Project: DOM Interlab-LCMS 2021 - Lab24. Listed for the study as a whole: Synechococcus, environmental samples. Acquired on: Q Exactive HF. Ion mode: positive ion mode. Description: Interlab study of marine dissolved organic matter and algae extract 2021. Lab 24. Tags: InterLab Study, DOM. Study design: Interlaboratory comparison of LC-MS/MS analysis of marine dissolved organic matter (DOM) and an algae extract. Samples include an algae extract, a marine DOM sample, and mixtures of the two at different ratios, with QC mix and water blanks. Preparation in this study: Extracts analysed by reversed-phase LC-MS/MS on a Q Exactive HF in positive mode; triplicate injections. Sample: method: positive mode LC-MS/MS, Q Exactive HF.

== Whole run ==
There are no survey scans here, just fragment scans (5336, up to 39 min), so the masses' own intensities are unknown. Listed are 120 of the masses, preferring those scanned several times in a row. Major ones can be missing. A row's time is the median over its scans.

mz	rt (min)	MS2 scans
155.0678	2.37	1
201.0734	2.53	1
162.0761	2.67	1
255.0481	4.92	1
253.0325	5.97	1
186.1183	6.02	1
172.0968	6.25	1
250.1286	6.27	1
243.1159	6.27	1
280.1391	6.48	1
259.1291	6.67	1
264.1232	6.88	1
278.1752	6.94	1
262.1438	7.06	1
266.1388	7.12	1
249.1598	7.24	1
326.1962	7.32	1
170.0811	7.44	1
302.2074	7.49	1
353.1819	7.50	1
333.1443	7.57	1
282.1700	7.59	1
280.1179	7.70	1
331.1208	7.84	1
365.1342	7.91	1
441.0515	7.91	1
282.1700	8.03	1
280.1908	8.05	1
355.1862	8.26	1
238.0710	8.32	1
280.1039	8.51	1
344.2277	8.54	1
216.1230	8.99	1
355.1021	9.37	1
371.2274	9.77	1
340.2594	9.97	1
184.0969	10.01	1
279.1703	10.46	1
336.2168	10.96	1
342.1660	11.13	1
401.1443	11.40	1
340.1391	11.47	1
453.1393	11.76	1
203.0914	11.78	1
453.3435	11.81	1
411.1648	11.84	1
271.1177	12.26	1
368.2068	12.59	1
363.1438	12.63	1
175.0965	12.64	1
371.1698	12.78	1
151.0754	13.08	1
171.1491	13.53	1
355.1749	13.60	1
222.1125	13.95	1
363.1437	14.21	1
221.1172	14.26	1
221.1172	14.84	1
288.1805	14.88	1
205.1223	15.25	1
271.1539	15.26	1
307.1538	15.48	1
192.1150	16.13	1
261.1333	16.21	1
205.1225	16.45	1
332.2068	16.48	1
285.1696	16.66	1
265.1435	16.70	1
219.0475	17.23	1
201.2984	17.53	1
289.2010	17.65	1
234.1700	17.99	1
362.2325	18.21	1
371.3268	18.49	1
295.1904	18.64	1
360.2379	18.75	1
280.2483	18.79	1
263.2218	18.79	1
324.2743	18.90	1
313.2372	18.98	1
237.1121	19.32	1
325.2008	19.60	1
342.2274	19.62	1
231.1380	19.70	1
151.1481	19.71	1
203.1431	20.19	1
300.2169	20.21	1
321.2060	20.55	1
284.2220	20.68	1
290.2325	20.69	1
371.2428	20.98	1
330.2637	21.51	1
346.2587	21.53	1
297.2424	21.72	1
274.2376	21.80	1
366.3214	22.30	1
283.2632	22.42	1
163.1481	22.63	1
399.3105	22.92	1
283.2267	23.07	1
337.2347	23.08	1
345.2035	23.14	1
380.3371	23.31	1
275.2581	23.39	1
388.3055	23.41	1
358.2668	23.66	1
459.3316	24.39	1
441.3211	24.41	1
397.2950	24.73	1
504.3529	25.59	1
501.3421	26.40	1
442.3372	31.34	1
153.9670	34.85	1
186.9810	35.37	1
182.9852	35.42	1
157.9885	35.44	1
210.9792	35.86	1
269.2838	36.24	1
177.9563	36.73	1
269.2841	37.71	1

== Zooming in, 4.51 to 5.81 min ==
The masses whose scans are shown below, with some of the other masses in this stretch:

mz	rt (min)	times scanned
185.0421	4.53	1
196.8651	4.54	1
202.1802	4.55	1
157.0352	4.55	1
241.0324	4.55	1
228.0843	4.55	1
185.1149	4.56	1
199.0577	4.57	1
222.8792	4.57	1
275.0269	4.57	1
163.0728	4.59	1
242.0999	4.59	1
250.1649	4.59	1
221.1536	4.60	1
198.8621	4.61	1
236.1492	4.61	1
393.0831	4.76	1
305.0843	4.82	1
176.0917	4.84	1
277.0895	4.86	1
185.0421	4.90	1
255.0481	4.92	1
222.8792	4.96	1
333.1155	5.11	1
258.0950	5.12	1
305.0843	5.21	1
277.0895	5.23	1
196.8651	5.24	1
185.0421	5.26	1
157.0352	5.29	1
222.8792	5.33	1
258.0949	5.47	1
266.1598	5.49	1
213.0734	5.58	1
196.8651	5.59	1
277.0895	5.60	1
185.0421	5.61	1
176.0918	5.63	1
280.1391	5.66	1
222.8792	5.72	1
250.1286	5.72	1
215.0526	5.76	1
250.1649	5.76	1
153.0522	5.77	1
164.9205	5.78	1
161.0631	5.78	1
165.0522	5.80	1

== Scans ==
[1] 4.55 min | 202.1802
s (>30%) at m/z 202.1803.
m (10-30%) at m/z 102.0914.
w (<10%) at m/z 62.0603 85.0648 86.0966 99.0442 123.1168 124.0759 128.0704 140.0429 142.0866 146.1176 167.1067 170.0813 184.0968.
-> [M+H]+ of C11H23NO2, probably 4-Hydroxy-1-(2-hydroxyethyl)-2,2,6,6-tetramethylpiperidine, CC1(C)CC(O)CC(C)(C)N1CCO. Class: Piperidines.
Peak assignments:
- 62.0603 C2H8NO+
- 85.0648 C5H9O+
- 86.0966 C5H12N+
- 99.0442 C5H7O2+
- 102.0914 C5H12NO+
- 123.1168 C9H15+
- 146.1176 C7H16NO2+
- 202.1803 C11H24NO2+ (precursor)
Chance of each structure for C11H23NO2 [M+H]+:
- 4-Hydroxy-1-(2-hydroxyethyl)-2,2,6,6-tetramethylpiperidine, CC1(C)CC(O)CC(C)(C)N1CCO (75%)
- 1-(2-hydroxyethyl)-2,2,5,6-tetramethylpiperidin-4-ol, CC1C(O)CC(C)(C)N(CCO)C1C (4%)
- 1-(2-hydroxyethyl)-2,2,5,5-tetramethylpiperidin-4-ol, CC1(C)CN(CCO)C(C)(C)CC1O (4%)
- not listed (17%)

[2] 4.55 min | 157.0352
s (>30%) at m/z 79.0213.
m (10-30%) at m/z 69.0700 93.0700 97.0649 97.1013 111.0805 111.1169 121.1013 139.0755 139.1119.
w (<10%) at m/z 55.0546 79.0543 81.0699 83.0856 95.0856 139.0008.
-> Tentative composition C4H13O2S2+. Some main peaks are unassigned, so the spectrum may be mixed.

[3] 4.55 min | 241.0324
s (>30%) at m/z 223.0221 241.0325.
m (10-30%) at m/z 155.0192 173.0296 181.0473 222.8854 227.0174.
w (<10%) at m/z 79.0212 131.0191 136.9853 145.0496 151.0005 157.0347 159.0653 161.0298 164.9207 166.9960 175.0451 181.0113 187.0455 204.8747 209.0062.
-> Precursor loses H2O to 223.0221, CH4O to 209.0062, C2H4O2 to 181.0113. Fragments with one fitting formula: 145.0496 C6H9O4+. No confident formula. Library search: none.

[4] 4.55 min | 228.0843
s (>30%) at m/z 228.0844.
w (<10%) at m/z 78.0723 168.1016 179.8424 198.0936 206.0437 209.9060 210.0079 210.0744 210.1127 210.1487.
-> Tentative composition C8H15NNaO5+. The call may need more than this one scan.

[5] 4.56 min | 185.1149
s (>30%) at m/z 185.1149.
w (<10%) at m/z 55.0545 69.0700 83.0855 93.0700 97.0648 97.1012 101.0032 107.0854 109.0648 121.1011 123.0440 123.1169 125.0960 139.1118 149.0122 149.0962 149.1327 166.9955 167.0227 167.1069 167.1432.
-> Tentative composition C8H18NaO3+. A better scan would help confirm this.

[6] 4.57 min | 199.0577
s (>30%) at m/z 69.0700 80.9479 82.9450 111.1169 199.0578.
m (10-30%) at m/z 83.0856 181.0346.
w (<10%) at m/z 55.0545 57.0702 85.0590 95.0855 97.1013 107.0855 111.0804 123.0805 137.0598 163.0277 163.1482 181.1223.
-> Tentative composition C7H12NaO5+. Some main peaks are unassigned, so the spectrum may be mixed.

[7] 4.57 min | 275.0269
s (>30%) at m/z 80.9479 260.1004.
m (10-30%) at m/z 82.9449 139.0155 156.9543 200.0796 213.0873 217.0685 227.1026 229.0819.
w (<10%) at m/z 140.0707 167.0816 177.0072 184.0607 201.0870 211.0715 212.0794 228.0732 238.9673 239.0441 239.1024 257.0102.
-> No confident formula. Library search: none.

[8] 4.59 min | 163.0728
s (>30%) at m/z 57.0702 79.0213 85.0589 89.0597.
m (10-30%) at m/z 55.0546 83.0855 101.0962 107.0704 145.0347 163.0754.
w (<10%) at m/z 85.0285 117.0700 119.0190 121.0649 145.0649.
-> Likely formula C10H10O2 ([M+H]+, ion C10H11O2+). Some main peaks are unassigned, so the spectrum may be mixed.

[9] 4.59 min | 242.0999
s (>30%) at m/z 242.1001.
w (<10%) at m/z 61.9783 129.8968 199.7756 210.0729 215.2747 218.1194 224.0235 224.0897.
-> Ion formula C9H17NNaO5+; adduct and structure open. Another ion of the same compound would help confirm this.

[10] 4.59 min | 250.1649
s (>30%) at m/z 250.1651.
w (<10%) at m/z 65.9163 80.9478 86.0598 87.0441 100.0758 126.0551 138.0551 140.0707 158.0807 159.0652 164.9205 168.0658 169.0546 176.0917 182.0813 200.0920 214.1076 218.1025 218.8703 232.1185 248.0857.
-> Fragments with one fitting formula: 100.0758 C5H10NO+, 87.0441 C4H7O2+, 86.0598 C4H8NO+. No confident formula. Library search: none.

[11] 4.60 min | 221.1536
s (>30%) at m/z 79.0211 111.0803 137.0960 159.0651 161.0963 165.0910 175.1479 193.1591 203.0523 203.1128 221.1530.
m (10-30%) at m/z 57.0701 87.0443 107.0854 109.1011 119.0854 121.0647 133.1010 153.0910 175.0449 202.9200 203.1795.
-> Likely formula C14H20O2 ([M+H]+, ion C14H21O2+).
Peak assignments:
- 57.0701 C4H9+
- 87.0443 C4H7O2+
- 107.0854 C8H11+
- 109.1011 C8H13+
- 111.0803 C7H11O+
- 119.0854 C9H11+
- 121.0647 C8H9O+
- 133.1010 C10H13+
- 137.0960 C9H13O+
- 153.0910 C9H13O2+
- 161.0963 C11H13O+
- 165.0910 C10H13O2+
- 175.1479 C13H19+
- 193.1591 C13H21O+
- 221.1530 C14H21O2+ (precursor)
Chance of each structure for C14H20O2 [M+H]+:
- 2,6-Di-tert-butyl-1,4-benzoquinone, CC(C)(C)C1=CC(=O)C=C(C(C)(C)C)C1=O (6%)
- 3,5-Di-tert-butyl-o-benzoquinone, CC(C)(C)C1=CC(=O)C(=O)C(C(C)(C)C)=C1 (6%)
- not listed (88%)

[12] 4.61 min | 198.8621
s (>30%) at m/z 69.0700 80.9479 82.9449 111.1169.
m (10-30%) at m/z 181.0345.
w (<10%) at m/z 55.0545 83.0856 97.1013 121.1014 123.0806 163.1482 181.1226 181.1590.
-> No confident formula. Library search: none.

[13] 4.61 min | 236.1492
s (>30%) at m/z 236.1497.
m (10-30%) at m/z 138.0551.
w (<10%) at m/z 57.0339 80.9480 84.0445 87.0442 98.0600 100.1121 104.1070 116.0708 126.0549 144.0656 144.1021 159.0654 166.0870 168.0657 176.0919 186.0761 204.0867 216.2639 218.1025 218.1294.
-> Tentative composition C10H22NO5+. The call may need more than this one scan.
Peak assignments:
- 57.0339 C3H5O+
- 84.0445 C4H6NO+
- 87.0442 C4H7O2+
- 98.0600 C5H8NO+
- 100.1121 C6H14N+
- 104.1070 C5H14NO+
- 116.0708 C5H10NO2+
- 126.0549 C6H8NO2+
- 138.0551 C7H8NO2+
- 144.1021 C7H14NO2+
- 159.0654 C7H11O4+
- 166.0870 C9H12NO2+
- 176.0919 C7H14NO4+
- 236.1497 C10H22NO5+ (precursor)

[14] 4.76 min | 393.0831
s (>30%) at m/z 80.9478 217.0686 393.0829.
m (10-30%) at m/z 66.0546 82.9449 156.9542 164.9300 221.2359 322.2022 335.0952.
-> Likely metal adduct ion.

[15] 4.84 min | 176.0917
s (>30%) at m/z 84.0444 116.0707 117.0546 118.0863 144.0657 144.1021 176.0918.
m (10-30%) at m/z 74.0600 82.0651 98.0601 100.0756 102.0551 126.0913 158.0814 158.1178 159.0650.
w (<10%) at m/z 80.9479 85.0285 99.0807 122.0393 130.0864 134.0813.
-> Likely formula C7H13NO4 ([M+H]+, ion C7H14NO4+). Class: Carboxylic acids and derivatives.
Peak assignments:
- 74.0600 C3H8NO+
- 82.0651 C5H8N+
- 84.0444 C4H6NO+
- 85.0285 C4H5O2+
- 98.0601 C5H8NO+
- 99.0807 C6H11O+
- 100.0756 C5H10NO+
- 102.0551 C4H8NO2+
- 116.0707 C5H10NO2+
- 117.0546 C5H9O3+
- 118.0863 C5H12NO2+
- 130.0864 C6H12NO2+
- 134.0813 C5H12NO3+
- 144.0657 C6H10NO3+
- 158.0814 C7H12NO3+
- 159.0650 C7H11O4+
- 176.0918 C7H14NO4+ (precursor)

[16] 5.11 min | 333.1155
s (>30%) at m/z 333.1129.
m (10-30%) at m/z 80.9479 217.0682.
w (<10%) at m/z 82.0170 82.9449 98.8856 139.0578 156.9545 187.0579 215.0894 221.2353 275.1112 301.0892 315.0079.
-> Precursor loses CH4O to 301.0892, C6H10O4 to 187.0579. No confident formula. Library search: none.

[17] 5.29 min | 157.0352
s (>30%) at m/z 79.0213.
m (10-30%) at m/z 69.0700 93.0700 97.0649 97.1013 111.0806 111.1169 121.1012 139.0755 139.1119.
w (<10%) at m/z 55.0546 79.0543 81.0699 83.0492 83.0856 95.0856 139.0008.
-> Tentative composition C4H13O2S2+. Some main peaks are unassigned, so the spectrum may be mixed.

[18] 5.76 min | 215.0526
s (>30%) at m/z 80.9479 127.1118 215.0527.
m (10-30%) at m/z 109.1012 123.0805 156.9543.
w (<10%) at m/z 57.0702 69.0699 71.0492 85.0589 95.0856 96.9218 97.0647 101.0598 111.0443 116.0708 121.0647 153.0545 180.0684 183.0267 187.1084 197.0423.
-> Tentative composition C7H12NaO6+.

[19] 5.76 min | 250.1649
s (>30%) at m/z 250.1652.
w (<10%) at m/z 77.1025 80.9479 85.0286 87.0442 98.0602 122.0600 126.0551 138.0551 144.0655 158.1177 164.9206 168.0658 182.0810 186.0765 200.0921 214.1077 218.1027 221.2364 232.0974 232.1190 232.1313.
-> Tentative composition C11H24NO5+. The call may need more than this one scan.

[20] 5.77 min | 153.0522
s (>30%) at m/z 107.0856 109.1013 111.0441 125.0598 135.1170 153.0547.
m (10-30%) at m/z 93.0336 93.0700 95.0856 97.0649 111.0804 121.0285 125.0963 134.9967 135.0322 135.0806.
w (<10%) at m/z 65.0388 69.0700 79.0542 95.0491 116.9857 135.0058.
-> Fragments with one fitting formula: 111.0441 C6H7O2+, 97.0649 C6H9O+, 69.0700 C5H9+. No confident formula. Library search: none.

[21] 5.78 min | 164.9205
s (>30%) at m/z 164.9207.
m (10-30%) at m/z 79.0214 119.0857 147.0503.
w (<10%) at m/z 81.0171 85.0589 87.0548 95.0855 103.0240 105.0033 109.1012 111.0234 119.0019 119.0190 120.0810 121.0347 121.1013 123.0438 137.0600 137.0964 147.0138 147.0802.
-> No confident formula. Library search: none.

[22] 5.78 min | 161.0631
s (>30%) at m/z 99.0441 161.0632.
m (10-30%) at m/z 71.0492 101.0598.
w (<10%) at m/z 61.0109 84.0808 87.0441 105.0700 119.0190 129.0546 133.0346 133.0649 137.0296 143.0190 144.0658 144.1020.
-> Tentative composition C7H13O2S+. The call may need more than this one scan.
Peak assignments:
- 61.0109 C2H5S+
- 71.0492 C4H7O+
- 87.0441 C4H7O2+
- 99.0441 C5H7O2+
- 101.0598 C5H9O2+
- 161.0632 C7H13O2S+ (precursor)

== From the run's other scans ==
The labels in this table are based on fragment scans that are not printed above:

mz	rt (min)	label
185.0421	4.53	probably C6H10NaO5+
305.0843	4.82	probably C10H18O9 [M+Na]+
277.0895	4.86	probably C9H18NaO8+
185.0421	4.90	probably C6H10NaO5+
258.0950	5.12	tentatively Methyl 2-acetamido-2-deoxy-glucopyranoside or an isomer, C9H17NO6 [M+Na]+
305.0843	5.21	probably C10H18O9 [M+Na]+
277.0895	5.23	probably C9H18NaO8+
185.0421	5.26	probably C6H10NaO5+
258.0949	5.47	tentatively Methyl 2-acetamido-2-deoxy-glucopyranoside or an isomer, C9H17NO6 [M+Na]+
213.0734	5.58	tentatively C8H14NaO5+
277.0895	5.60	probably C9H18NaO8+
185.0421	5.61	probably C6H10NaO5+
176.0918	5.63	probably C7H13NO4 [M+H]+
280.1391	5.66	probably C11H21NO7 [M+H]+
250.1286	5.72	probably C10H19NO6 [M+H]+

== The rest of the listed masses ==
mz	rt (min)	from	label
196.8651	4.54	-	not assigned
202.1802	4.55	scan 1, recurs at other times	likely 4-Hydroxy-1-(2-hydroxyethyl)-2,2,6,6-tetramethylpiperidine, C11H23NO2 [M+H]+, usually a lab contaminant (perhaps background, or a peak's tail)
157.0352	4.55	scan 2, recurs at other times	tentatively C4H13O2S2+ (the spectrum may be mixed) (perhaps background, or a peak's tail)
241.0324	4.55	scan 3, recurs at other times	not assigned (perhaps background, or a peak's tail)
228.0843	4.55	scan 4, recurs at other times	tentatively C8H15NNaO5+ (perhaps background, or a peak's tail)
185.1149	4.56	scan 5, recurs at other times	tentatively C8H18NaO3+ (perhaps background, or a peak's tail)
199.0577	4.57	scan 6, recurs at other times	tentatively C7H12NaO5+ (the spectrum may be mixed) (perhaps background, or a peak's tail)
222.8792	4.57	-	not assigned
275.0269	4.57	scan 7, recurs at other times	not assigned (perhaps background, or a peak's tail)
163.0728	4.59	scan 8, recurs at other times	probably C10H10O2 [M+H]+ (the spectrum may be mixed) (perhaps background, or a peak's tail)
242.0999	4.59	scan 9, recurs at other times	probably C9H17NNaO5+ (perhaps background, or a peak's tail)
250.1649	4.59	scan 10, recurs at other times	not assigned (perhaps background, or a peak's tail)
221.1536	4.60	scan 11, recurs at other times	probably C14H20O2 [M+H]+ (perhaps background, or a peak's tail)
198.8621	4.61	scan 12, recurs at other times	not assigned (perhaps background, or a peak's tail)
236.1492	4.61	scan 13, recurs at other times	tentatively C10H22NO5+ (perhaps background, or a peak's tail)
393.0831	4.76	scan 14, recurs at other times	probably a metal adduct ion (perhaps background, or a peak's tail)
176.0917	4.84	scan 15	probably C7H13NO4 [M+H]+
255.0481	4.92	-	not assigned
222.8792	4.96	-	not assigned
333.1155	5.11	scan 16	not assigned
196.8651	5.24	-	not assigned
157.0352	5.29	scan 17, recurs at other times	tentatively C4H13O2S2+ (the spectrum may be mixed) (perhaps background, or a peak's tail)
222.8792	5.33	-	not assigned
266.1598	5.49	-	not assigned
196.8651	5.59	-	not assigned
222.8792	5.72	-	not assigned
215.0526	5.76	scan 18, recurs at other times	tentatively C7H12NaO6+ (perhaps background, or a peak's tail)
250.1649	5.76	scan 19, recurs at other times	tentatively C11H24NO5+ (perhaps background, or a peak's tail)
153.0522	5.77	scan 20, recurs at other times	not assigned (perhaps background, or a peak's tail)
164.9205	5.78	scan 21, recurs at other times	not assigned (perhaps background, or a peak's tail)
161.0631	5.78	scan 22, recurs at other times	tentatively C7H13O2S+ (perhaps background, or a peak's tail)
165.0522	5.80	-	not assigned